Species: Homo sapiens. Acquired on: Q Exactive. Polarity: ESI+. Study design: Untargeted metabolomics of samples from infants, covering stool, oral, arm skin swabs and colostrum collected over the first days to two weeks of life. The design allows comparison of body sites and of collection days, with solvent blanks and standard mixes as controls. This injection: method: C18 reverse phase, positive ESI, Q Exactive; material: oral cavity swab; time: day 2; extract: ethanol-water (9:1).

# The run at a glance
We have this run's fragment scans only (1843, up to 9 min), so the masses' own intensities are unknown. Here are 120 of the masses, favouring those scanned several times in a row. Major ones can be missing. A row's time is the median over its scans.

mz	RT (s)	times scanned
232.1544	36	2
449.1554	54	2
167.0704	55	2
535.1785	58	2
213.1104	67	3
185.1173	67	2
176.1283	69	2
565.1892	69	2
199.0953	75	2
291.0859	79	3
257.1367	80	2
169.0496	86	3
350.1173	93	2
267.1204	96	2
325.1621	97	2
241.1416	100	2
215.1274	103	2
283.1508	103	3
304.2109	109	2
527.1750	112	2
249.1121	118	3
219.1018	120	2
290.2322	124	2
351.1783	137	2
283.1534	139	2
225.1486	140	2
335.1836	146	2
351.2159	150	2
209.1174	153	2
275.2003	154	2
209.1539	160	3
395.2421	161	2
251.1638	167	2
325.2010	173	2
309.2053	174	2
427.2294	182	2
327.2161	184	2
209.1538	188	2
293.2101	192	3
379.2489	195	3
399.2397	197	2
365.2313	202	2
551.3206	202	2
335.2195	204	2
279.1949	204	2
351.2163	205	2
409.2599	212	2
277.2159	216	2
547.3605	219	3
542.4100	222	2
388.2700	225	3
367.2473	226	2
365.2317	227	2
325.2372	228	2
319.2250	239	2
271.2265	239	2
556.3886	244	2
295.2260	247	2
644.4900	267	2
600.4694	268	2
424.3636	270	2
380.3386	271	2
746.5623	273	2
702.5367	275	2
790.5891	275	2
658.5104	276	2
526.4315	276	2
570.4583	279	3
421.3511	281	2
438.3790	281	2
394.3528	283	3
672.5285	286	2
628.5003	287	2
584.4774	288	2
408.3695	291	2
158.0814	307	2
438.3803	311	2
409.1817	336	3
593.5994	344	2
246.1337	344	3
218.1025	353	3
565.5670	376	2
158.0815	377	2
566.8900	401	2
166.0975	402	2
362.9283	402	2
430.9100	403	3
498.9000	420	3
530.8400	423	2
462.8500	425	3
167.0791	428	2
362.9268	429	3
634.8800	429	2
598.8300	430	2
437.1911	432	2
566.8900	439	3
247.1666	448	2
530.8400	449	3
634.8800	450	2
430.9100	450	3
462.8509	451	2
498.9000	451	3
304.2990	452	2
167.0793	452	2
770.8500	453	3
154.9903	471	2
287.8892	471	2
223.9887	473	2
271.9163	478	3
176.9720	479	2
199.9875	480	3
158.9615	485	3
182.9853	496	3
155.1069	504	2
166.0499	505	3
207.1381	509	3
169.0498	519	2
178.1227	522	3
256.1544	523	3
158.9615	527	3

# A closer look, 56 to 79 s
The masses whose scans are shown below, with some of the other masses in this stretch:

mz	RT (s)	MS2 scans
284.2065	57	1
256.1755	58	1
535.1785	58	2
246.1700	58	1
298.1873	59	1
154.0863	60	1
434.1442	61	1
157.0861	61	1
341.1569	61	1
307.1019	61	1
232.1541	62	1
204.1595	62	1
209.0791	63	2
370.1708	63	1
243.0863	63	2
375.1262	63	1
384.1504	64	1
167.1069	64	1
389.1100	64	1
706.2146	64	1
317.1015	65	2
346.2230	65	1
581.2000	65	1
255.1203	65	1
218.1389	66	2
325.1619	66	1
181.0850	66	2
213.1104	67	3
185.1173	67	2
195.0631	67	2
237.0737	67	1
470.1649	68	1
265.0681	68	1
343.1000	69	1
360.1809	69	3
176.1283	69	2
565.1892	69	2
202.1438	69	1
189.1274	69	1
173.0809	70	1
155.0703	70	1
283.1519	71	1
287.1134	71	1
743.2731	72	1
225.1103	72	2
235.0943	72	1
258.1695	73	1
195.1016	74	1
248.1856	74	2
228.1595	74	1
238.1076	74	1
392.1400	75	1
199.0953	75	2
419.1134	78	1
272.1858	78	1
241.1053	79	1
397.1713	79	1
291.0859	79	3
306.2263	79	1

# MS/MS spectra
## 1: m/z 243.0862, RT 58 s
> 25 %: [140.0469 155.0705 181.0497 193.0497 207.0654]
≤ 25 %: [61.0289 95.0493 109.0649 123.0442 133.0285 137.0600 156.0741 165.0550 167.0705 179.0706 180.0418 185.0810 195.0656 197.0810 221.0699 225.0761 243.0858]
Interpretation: Likely formula C11H14O6 ([M+H]+, ion C11H15O6+). (p = 0.97).
Possible structures for C11H14O6 [M+H]+ (probability): 48% 2,3-dihydroxy-1-(4-hydroxy-3,5-dimethoxyphenyl)propan-1-one, COc1cc(C(=O)C(O)CO)cc(OC)c1O; 4% methyl 2-hydroxy-2-(4-hydroxy-3,5-dimethoxyphenyl)acetate, COC(=O)C(O)c1cc(OC)c(O)c(OC)c1; 48% not listed
Peak assignments: 61.0289 C2H5O2+ (loss of C9H10O4); 95.0493 C6H7O+ (loss of C5H8O5); 109.0649 C7H9O+ (loss of C4H6O5); 123.0442 C7H7O2+ (loss of C4H8O4); 133.0285 C8H5O2+; 137.0600 C8H9O2+ (loss of C3H6O4); 140.0469 C7H8O3+•; 155.0705 C8H11O3+ (loss of C3H4O3); 165.0550 C9H9O3+ (loss of C2H6O3); 167.0705 C9H11O3+ (loss of C2H4O3); 179.0706 C10H11O3+ (loss of CH2O2 + H2O); 181.0497 C9H9O4+ (loss of C2H6O2); 185.0810 C9H13O4+ (loss of C2H2O2); 193.0497 C10H9O4+; 195.0656 C10H11O4+ (loss of CH4O2); 197.0810 C10H13O4+ (loss of CH2O2); 207.0654 C11H11O4+ (loss of 2 H2O); 225.0761 C11H13O5+ (loss of H2O); 243.0858 C11H15O6+ (precursor)

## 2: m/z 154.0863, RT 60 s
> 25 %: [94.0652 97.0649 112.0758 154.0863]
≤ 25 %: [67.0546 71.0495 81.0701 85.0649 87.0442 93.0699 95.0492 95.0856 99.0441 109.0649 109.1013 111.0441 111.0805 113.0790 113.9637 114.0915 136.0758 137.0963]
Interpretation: Ion formula C8H12NO2+; adduct and structure open. (p = 0.99).
Peak assignments: 67.0546 C5H7+ (loss of C3H5NO2); 71.0495 C4H7O+ (loss of C4H5NO); 81.0701 C6H9+ (loss of C2H3NO2); 85.0649 C5H9O+ (loss of C3H3NO); 87.0442 C4H7O2+ (loss of C4H5N); 93.0699 C7H9+ (loss of CH3NO2); 94.0652 C6H8N+ (loss of C2H4O2); 95.0492 C6H7O+ (loss of C2H5NO); 95.0856 C7H11+ (loss of CHNO2); 97.0649 C6H9O+ (loss of C2H3NO); 99.0441 C5H7O2+ (loss of C3H5N); 109.0649 C7H9O+ (loss of CH3NO); 111.0441 C6H7O2+ (loss of C2H5N); 111.0805 C7H11O+ (loss of HNCO); 112.0758 C6H10NO+ (loss of C2H2O); 136.0758 C8H10NO+ (loss of H2O); 154.0863 C8H12NO2+ (precursor)

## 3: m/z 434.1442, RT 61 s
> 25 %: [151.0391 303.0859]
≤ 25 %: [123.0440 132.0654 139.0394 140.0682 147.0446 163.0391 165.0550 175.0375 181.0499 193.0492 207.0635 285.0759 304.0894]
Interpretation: Tentative composition C21H24NO9+. (p = 0.81).
Peak assignments: 123.0440 C7H7O2+; 132.0654 C5H10NO3+; 139.0394 C7H7O3+; 147.0446 C9H7O2+; 151.0391 C8H7O3+; 163.0391 C9H7O3+; 165.0550 C9H9O3+; 181.0499 C9H9O4+; 193.0492 C10H9O4+; 285.0759 C16H13O5+ (loss of C5H11NO4); 303.0859 C16H15O6+ (loss of C5H9NO3)

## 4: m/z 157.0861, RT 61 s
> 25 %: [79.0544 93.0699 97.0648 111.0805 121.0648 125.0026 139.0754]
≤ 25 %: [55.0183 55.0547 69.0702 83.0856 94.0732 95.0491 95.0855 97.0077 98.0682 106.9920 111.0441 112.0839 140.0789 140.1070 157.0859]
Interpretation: Ion formula C8H13O3+; adduct and structure open. (p = 1.00).
Peak assignments: 55.0183 C3H3O+ (loss of C5H10O2); 55.0547 C4H7+ (loss of C4H6O3); 69.0702 C5H9+ (loss of C3H4O3); 79.0544 C6H7+ (loss of C2H6O3); 83.0856 C6H11+ (loss of C2H2O3); 93.0699 C7H9+ (loss of CH2O2 + H2O); 95.0491 C6H7O+ (loss of C2H6O2); 95.0855 C7H11+ (loss of CH2O3); 97.0648 C6H9O+ (loss of C2H4O2); 111.0441 C6H7O2+ (loss of C2H6O); 111.0805 C7H11O+ (loss of CH2O2); 121.0648 C8H9O+ (loss of 2 H2O); 139.0754 C8H11O2+ (loss of H2O); 157.0859 C8H13O3+ (precursor)

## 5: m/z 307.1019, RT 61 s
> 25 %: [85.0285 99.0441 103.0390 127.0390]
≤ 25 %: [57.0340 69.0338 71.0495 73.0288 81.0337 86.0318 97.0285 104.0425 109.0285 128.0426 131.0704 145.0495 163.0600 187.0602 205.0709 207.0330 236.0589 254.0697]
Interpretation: Ion formula C12H19O9+; adduct and structure open. (p = 1.00).
Peak assignments: 69.0338 C4H5O+; 71.0495 C4H7O+; 81.0337 C5H5O+; 85.0285 C4H5O2+; 97.0285 C5H5O2+; 99.0441 C5H7O2+; 103.0390 C4H7O3+; 109.0285 C6H5O2+ (loss of C6H14O7); 127.0390 C6H7O3+ (loss of C6H12O6); 131.0704 C6H11O3+ (loss of C6H8O6); 145.0495 C6H9O4+ (loss of C6H10O5); 163.0600 C6H11O5+ (loss of C6H8O4); 187.0602 C8H11O5+ (loss of C4H8O4)

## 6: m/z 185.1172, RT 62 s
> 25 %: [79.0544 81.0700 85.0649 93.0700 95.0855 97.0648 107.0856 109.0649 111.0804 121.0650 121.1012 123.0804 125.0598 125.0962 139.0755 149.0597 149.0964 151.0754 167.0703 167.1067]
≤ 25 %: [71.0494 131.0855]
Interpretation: Likely formula C10H16O3 ([M+H]+, ion C10H17O3+). (p = 0.87).
Possible structures for C10H16O3 [M+H]+ (probability): 14% 3-isopropenyl-6-oxoheptanoic acid, C=C(C)C(CCC(C)=O)CC(=O)O; 86% not listed
Peak assignments: 71.0494 C4H7O+ (loss of C6H10O2); 79.0544 C6H7+ (loss of C4H10O3); 81.0700 C6H9+ (loss of C4H8O3); 85.0649 C5H9O+ (loss of C5H8O2); 93.0700 C7H9+ (loss of C3H8O3); 95.0855 C7H11+ (loss of C3H6O3); 97.0648 C6H9O+ (loss of C4H8O2); 107.0856 C8H11+ (loss of C2H6O3); 109.0649 C7H9O+ (loss of C3H8O2); 111.0804 C7H11O+ (loss of C3H6O2); 121.0650 C8H9O+; 121.1012 C9H13+ (loss of CH2O2 + H2O); 125.0598 C7H9O2+ (loss of C3H8O); 125.0962 C8H13O+ (loss of C2H4O2); 131.0855 C10H11+ (loss of 3 H2O); 139.0755 C8H11O2+ (loss of C2H6O); 149.0964 C10H13O+ (loss of 2 H2O); 151.0754 C9H11O2+; 167.1067 C10H15O2+ (loss of H2O)

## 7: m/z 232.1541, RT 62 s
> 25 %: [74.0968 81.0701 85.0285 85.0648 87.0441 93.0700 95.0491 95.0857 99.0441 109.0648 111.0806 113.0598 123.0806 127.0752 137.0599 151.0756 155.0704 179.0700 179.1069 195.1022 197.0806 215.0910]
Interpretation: Ion formula C11H22NO4+; adduct and structure open. (p = 0.98).
Peak assignments: 81.0701 C6H9+ (loss of C5H13NO4); 85.0285 C4H5O2+ (loss of C7H17NO2); 85.0648 C5H9O+ (loss of C6H13NO3); 87.0441 C4H7O2+ (loss of C7H15NO2); 93.0700 C7H9+; 95.0491 C6H7O+; 95.0857 C7H11+ (loss of C4H11NO4); 99.0441 C5H7O2+ (loss of C6H15NO2); 109.0648 C7H9O+; 111.0806 C7H11O+ (loss of C4H11NO3); 113.0598 C6H9O2+ (loss of C5H13NO2); 127.0752 C7H11O2+ (loss of C4H11NO2); 137.0599 C8H9O2+; 151.0756 C9H11O2+; 155.0704 C8H11O3+; 179.1069 C11H15O2+ (loss of 2 H2O + NH3)

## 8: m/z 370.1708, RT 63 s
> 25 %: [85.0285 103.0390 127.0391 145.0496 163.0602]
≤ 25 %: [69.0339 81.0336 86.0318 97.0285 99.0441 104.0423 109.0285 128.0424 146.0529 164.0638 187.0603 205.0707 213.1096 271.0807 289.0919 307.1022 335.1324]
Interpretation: Likely formula C14H24O10 ([M+NH4]+, ion C14H28NO10+). (p = 1.00).
Possible structures for C14H24O10 [M+NH4]+ (probability): 23% CCOC1OC(COC(=O)CC(C)(O)CC(=O)O)C(O)C(O)C1O; 7% CCOC1OC(CO)C(OC(=O)CC(C)(O)CC(=O)O)C(O)C1O; 70% not listed
Peak assignments: 69.0339 C4H5O+; 85.0285 C4H5O2+; 97.0285 C5H5O2+; 99.0441 C5H7O2+; 103.0390 C4H7O3+; 109.0285 C6H5O2+; 127.0391 C6H7O3+; 145.0496 C6H9O4+; 163.0602 C6H11O5+; 187.0603 C8H11O5+; 271.0807 C12H15O7+; 289.0919 C12H17O8+; 307.1022 C12H19O9+

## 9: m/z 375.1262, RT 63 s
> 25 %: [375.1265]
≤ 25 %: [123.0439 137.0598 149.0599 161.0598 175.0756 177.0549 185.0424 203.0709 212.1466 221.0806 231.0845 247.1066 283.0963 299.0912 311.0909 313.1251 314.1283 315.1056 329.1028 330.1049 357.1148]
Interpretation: Elutes with scan 8, and the two masses fit one molecule, C14H24O10, as [M+NH4]+ there and [M+Na]+ here. The ion is then C14H24NaO10+.
Peak assignments: 123.0439 C7H7O2+; 137.0598 C8H9O2+; 149.0599 C9H9O2+; 161.0598 C10H9O2+; 175.0756 C11H11O2+; 177.0549 C10H9O3+; 185.0424 C6H10NaO5+ (loss of C8H14O5); 203.0709 C12H11O3+; 221.0806 C12H13O4+; 231.0845 C8H16NaO6+ (loss of C6H8O4); 313.1251 C13H22NaO7+ (loss of CH2O3); 315.1056 C12H20NaO8+ (loss of C2H4O2); 357.1148 C14H22NaO9+ (loss of H2O); 375.1265 C14H24NaO10+ (precursor)

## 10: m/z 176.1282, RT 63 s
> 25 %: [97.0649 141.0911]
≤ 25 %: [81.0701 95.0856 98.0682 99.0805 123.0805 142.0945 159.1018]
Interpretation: Likely formula C8H14O3 ([M+NH4]+, ion C8H18NO3+). (p = 0.96).
Possible structures for C8H14O3 [M+NH4]+ (probability): 5% 5-ethyl-5-[(1R)-1-hydroxyethyl]oxolan-2-one, CCC1(C(C)O)CCC(=O)O1; 5% 4-ethyl-5-oxohexanoic acid, CCC(CCC(=O)O)C(C)=O; 4% 6-(1-hydroxyethyl)-5-methyloxan-2-one, CC(O)C1OC(=O)CCC1C; 86% not listed
Peak assignments: 81.0701 C6H9+; 97.0649 C6H9O+; 99.0805 C6H11O+ (loss of C2H7NO2); 141.0911 C8H13O2+ (loss of H2O + NH3); 159.1018 C8H15O3+ (loss of NH3)

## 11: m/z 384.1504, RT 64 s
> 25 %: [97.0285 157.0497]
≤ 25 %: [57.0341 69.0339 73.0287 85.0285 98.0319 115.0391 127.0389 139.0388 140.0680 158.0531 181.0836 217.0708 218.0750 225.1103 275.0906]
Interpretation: Likely formula C14H22O11 ([M+NH4]+, ion C14H26NO11+). (p = 0.99).
Peak assignments: 57.0341 C3H5O+; 69.0339 C4H5O+; 73.0287 C3H5O2+; 85.0285 C4H5O2+; 97.0285 C5H5O2+; 115.0391 C5H7O3+; 127.0389 C6H7O3+; 157.0497 C7H9O4+; 217.0708 C9H13O6+ (loss of C5H13NO5)

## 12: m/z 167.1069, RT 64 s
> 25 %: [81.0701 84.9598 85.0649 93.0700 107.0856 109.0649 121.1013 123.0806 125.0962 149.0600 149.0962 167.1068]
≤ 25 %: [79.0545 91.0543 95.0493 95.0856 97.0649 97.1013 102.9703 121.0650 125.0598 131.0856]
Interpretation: Comes out with scan 6, and the two masses fit one molecule, C10H16O3, as [M+H]+ there and [M+H-H2O]+ here. So this ion is probably C10H15O2+.
Peak assignments: 79.0545 C6H7+ (loss of C4H8O2); 81.0701 C6H9+ (loss of C4H6O2); 85.0649 C5H9O+ (loss of C5H6O); 91.0543 C7H7+ (loss of C3H8O2); 93.0700 C7H9+ (loss of C3H6O2); 95.0493 C6H7O+ (loss of C4H8O); 95.0856 C7H11+ (loss of C3H4O2); 97.0649 C6H9O+ (loss of C4H6O); 97.1013 C7H13+ (loss of C3H2O2); 107.0856 C8H11+ (loss of C2H4O2); 109.0649 C7H9O+ (loss of C3H6O); 121.0650 C8H9O+ (loss of C2H6O); 121.1013 C9H13+ (loss of CH2O2); 125.0598 C7H9O2+ (loss of C3H6); 125.0962 C8H13O+ (loss of C2H2O); 131.0856 C10H11+ (loss of 2 H2O); 149.0962 C10H13O+ (loss of H2O); 167.1068 C10H15O2+ (precursor)

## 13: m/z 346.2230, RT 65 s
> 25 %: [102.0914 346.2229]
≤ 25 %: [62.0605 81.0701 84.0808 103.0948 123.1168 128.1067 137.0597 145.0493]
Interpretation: Likely formula C17H31NO6 ([M+H]+, ion C17H32NO6+). (p = 0.99).
Possible structures for C17H31NO6 [M+H]+ (probability): 16% CC1(C)CC(OC(=O)CCC(=O)OCCO)CC(C)(C)N1CCO (in silico); 5% CC1(C)CC(OCCOC(=O)CCC(=O)O)CC(C)(C)N1CCO (in silico); 79% not listed
Peak assignments: 62.0605 C2H8NO+; 81.0701 C6H9+; 102.0914 C5H12NO+; 123.1168 C9H15+; 145.0493 C6H9O4+; 346.2229 C17H32NO6+ (precursor)

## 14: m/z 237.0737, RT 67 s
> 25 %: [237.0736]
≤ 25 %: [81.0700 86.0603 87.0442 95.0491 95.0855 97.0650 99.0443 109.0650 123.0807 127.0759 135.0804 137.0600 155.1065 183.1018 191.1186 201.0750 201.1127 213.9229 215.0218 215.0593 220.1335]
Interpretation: Likely formula C10H14O5 ([M+Na]+, ion C10H14NaO5+). (p = 0.75).
Peak assignments: 81.0700 C6H9+ (loss of C4H5NaO5); 87.0442 C4H7O2+ (loss of C6H7NaO3); 95.0491 C6H7O+ (loss of C4H7NaO4); 95.0855 C7H11+ (loss of C3H3NaO5); 97.0650 C6H9O+ (loss of C4H5NaO4); 99.0443 C5H7O2+ (loss of C5H7NaO3); 109.0650 C7H9O+ (loss of C3H5NaO4); 127.0759 C7H11O2+ (loss of C3H3NaO3); 135.0804 C9H11O+ (loss of CH3NaO4); 137.0600 C8H9O2+ (loss of C2H5NaO3); 201.0750 C9H13O5+ (loss of CHNa); 237.0736 C10H14NaO5+ (precursor)

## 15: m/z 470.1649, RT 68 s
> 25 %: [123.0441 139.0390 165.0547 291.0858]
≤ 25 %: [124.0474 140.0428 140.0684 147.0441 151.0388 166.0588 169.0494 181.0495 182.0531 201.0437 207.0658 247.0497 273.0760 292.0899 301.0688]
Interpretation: Tentatively Catechin 7-O-glucopyranoside, OCC1OC(Oc2cc(O)c3c(c2)OC(c2ccc(O)c(O)c2)C(O)C3)C(O)C(O)C1O or a related isomer (C21H24O11, [M+NH4]+). (p = 0.53).
Possible structures for C21H24O11 [M+NH4]+ (probability): 38% Catechin 7-O-glucopyranoside, OCC1OC(Oc2cc(O)c3c(c2)OC(c2ccc(O)c(O)c2)C(O)C3)C(O)C(O)C1O; 11% Catechin 3-O-glucose, OCC1OC(OC2Cc3c(O)cc(O)cc3OC2c2ccc(O)c(O)c2)C(O)C(O)C1O; 10% Catechin-5-O-glucoside, OCC1OC(Oc2cc(O)cc3c2CC(O)C(c2ccc(O)c(O)c2)O3)C(O)C(O)C1O; 4% Catechin 3'-glucoside, OCC1OC(Oc2cc(C3Oc4cc(O)cc(O)c4CC3O)ccc2O)C(O)C(O)C1O; 4% Catechin 4'-O-glucopyranoside, OCC1OC(Oc2ccc(C3Oc4cc(O)cc(O)c4CC3O)cc2O)C(O)C(O)C1O; 33% not listed
Peak assignments: 123.0441 C7H7O2+; 139.0390 C7H7O3+; 147.0441 C9H7O2+; 151.0388 C8H7O3+; 165.0547 C9H9O3+; 181.0495 C9H9O4+; 207.0658 C11H11O4+; 273.0760 C15H13O5+ (loss of C6H15NO6); 291.0858 C15H15O6+ (loss of C6H13NO5)

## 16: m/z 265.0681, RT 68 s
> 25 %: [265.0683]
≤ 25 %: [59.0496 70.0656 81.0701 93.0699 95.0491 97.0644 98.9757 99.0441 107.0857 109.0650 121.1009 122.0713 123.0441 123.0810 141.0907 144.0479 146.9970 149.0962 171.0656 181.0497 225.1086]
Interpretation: Tentative composition C11H14NaO6+. A better scan would help confirm this.

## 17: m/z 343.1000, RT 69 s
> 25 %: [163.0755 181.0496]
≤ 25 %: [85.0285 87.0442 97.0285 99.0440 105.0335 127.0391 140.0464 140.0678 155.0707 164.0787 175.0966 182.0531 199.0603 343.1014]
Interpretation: Tentative composition C13H20NaO9+. This ion alone may not settle the call. (p = 0.67).
Peak assignments: 87.0442 C4H7O2+; 97.0285 C5H5O2+; 105.0335 C7H5O+; 163.0755 C10H11O2+; 181.0496 C9H9O4+; 199.0603 C9H11O5+ (loss of C4H9NaO4); 343.1014 C13H20NaO9+ (precursor)

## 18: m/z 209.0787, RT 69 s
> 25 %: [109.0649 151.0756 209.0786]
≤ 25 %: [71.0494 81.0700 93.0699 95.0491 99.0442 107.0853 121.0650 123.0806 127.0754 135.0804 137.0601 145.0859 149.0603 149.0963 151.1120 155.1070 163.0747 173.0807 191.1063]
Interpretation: Tentative composition C9H14NaO4+. This ion alone may not settle the call. (p = 0.64).
Peak assignments: 71.0494 C4H7O+ (loss of C5H7NaO3); 81.0700 C6H9+ (loss of C3H5NaO4); 93.0699 C7H9+ (loss of C2H5NaO4); 95.0491 C6H7O+ (loss of C3H7NaO3); 99.0442 C5H7O2+ (loss of C4H7NaO2); 107.0853 C8H11+ (loss of CH3NaO4); 109.0649 C7H9O+ (loss of C2H5NaO3); 121.0650 C8H9O+; 127.0754 C7H11O2+ (loss of C2H3NaO2); 135.0804 C9H11O+; 137.0601 C8H9O2+; 145.0859 C7H13O3+ (loss of C2HNaO); 149.0603 C9H9O2+; 151.0756 C9H11O2+; 173.0807 C8H13O4+ (loss of CHNa); 209.0786 C9H14NaO4+ (precursor)

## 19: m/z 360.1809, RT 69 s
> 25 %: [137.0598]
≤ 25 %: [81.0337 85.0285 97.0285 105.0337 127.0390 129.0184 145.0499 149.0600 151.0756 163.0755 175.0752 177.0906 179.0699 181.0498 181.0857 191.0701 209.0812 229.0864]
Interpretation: Likely formula C20H22O5 ([M+NH4]+, ion C20H26NO5+). (p = 0.88).
Peak assignments: 81.0337 C5H5O+; 85.0285 C4H5O2+; 97.0285 C5H5O2+; 105.0337 C7H5O+; 127.0390 C6H7O3+; 137.0598 C8H9O2+; 145.0499 C6H9O4+; 151.0756 C9H11O2+; 163.0755 C10H11O2+ (loss of C10H15NO3); 175.0752 C11H11O2+ (loss of C9H15NO3); 181.0498 C9H9O4+ (loss of C11H17NO); 181.0857 C10H13O3+ (loss of C10H13NO2); 209.0812 C11H13O4+ (loss of C9H13NO)

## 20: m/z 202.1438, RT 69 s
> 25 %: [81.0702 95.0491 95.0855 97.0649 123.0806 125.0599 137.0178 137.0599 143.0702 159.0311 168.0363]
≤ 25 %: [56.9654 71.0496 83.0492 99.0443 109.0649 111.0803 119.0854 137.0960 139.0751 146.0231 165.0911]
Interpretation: Comes out with scan 6, and together they fit one molecule, C10H16O3, as [M+H]+ there and [M+NH4]+ here. The ion is then C10H20NO3+.
Peak assignments: 71.0496 C4H7O+ (loss of C6H13NO2); 81.0702 C6H9+ (loss of C4H11NO3); 83.0492 C5H7O+ (loss of C5H13NO2); 95.0491 C6H7O+; 95.0855 C7H11+ (loss of C3H9NO3); 97.0649 C6H9O+ (loss of C4H11NO2); 99.0443 C5H7O2+ (loss of C5H13NO); 109.0649 C7H9O+; 111.0803 C7H11O+ (loss of C3H9NO2); 119.0854 C9H11+; 125.0599 C7H9O2+; 137.0960 C9H13O+; 139.0751 C8H11O2+; 143.0702 C7H11O3+ (loss of C3H9N)

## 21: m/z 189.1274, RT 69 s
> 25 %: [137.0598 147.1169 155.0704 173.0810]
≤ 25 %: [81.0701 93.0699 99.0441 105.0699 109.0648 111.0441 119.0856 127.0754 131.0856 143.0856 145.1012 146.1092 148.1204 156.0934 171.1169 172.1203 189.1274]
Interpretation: Tentative composition C13H17O+. Much of the strong signal is not assigned to this ion.

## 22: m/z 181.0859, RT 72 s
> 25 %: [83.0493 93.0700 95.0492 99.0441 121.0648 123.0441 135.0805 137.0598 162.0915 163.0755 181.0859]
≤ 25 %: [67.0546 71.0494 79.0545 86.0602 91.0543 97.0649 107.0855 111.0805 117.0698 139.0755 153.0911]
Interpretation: Ion formula C10H13O3+; adduct and structure open. (p = 1.00).
Peak assignments: 67.0546 C5H7+ (loss of C5H6O3); 71.0494 C4H7O+ (loss of C6H6O2); 79.0545 C6H7+ (loss of C4H6O3); 83.0493 C5H7O+ (loss of C5H6O2); 91.0543 C7H7+ (loss of C3H6O3); 93.0700 C7H9+ (loss of C3H4O3); 95.0492 C6H7O+ (loss of C4H6O2); 97.0649 C6H9O+ (loss of C4H4O2); 99.0441 C5H7O2+ (loss of C5H6O); 107.0855 C8H11+ (loss of C2H2O3); 111.0805 C7H11O+ (loss of C3H2O2); 117.0698 C9H9+ (loss of CH2O2 + H2O); 121.0648 C8H9O+ (loss of C2H4O2); 123.0441 C7H7O2+ (loss of C3H6O); 135.0805 C9H11O+ (loss of CH2O2); 137.0598 C8H9O2+ (loss of C2H4O); 139.0755 C8H11O2+ (loss of C2H2O); 153.0911 C9H13O2+ (loss of CO); 163.0755 C10H11O2+ (loss of H2O); 181.0859 C10H13O3+ (precursor)

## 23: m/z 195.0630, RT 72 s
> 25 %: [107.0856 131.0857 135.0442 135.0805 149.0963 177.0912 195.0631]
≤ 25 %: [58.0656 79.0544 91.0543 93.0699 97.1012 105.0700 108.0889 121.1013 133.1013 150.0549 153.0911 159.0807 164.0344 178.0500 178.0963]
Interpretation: Tentative composition C8H12NaO4+.

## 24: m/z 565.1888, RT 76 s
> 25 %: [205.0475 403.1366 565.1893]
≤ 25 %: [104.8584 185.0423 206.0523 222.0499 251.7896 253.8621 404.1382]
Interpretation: Likely formula C25H34O13 ([M+Na]+, ion C25H34NaO13+). (p = 0.99).
Peak assignments: 185.0423 C6H10NaO5+; 205.0475 C9H10NaO4+; 403.1366 C19H24NaO8+ (loss of C6H10O5); 565.1893 C25H34NaO13+ (precursor)

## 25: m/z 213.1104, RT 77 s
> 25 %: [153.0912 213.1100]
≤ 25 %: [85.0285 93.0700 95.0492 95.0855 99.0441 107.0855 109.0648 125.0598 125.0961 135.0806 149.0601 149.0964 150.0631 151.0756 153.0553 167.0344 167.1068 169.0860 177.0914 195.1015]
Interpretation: Tentative composition C9H18NaO4+. This spectrum alone may not be enough to confirm it. (p = 0.66).
Peak assignments: 85.0285 C4H5O2+; 93.0700 C7H9+; 95.0492 C6H7O+; 95.0855 C7H11+; 99.0441 C5H7O2+; 107.0855 C8H11+; 109.0648 C7H9O+; 125.0598 C7H9O2+; 125.0961 C8H13O+; 135.0806 C9H11O+; 153.0912 C9H13O2+; 213.1100 C9H18NaO4+ (precursor)

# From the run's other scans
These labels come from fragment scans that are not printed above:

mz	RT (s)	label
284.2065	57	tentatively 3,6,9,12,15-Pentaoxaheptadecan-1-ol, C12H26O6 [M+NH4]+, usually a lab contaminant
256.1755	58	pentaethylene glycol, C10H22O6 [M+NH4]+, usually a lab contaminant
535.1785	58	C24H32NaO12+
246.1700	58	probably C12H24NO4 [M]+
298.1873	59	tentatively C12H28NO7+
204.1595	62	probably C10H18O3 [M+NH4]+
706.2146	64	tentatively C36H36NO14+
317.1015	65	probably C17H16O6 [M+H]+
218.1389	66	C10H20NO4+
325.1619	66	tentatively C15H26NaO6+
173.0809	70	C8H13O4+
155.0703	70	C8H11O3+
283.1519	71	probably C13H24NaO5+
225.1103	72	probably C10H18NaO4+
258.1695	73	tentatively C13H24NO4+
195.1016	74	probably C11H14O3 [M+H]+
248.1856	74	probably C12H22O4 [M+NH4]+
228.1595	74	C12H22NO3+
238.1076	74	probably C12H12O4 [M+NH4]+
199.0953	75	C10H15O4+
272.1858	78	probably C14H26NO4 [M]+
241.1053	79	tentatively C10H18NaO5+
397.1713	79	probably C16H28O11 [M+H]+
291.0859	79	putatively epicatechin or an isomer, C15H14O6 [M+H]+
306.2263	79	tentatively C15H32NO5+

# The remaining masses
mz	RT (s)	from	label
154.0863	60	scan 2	C8H12NO2+
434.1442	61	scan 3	tentatively C21H24NO9+
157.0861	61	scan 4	C8H13O3+
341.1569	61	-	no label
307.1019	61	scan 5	C12H19O9+
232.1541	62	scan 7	C11H22NO4+
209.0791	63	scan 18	tentatively C9H14NaO4+
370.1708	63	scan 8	probably C14H24O10 [M+NH4]+
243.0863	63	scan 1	probably C11H14O6 [M+H]+
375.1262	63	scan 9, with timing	probably [M+Na]+ of the molecule that gives 370.1708 (C14H24O10)
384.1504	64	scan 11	probably C14H22O11 [M+NH4]+
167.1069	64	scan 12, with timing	probably [M+H-H2O]+ of the molecule that gives 185.1173 (C10H16O3)
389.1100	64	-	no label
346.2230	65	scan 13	probably C17H31NO6 [M+H]+
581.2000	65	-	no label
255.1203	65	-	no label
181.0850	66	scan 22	C10H13O3+
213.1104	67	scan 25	tentatively C9H18NaO4+
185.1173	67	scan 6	probably C10H16O3 [M+H]+
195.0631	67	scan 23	tentatively C8H12NaO4+
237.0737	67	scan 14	probably C10H14O5 [M+Na]+
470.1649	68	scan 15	tentatively Catechin 7-O-glucopyranoside or an isomer, C21H24O11 [M+NH4]+
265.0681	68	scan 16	tentatively C11H14NaO6+
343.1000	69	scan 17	tentatively C13H20NaO9+
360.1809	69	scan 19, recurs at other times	probably C20H22O5 [M+NH4]+ (perhaps background, or a peak's tail)
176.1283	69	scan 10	probably C8H14O3 [M+NH4]+
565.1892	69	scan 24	probably C25H34O13 [M+Na]+
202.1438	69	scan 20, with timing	probably [M+NH4]+ of the molecule that gives 185.1173 (C10H16O3)
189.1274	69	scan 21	tentatively C13H17O+ (the spectrum may be mixed)
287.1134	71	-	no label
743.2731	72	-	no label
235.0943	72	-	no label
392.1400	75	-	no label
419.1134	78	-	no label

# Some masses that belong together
- At 63 s, 2 masses probably come from one molecule, C14H24O10: 370.1708 [M+NH4]+ and 375.1262 [M+Na]+.
- At 67 s, 3 masses probably come from one molecule, C10H16O3: 185.1173 [M+H]+, 202.1438 [M+NH4]+ and 167.1069 [M+H-H2O]+.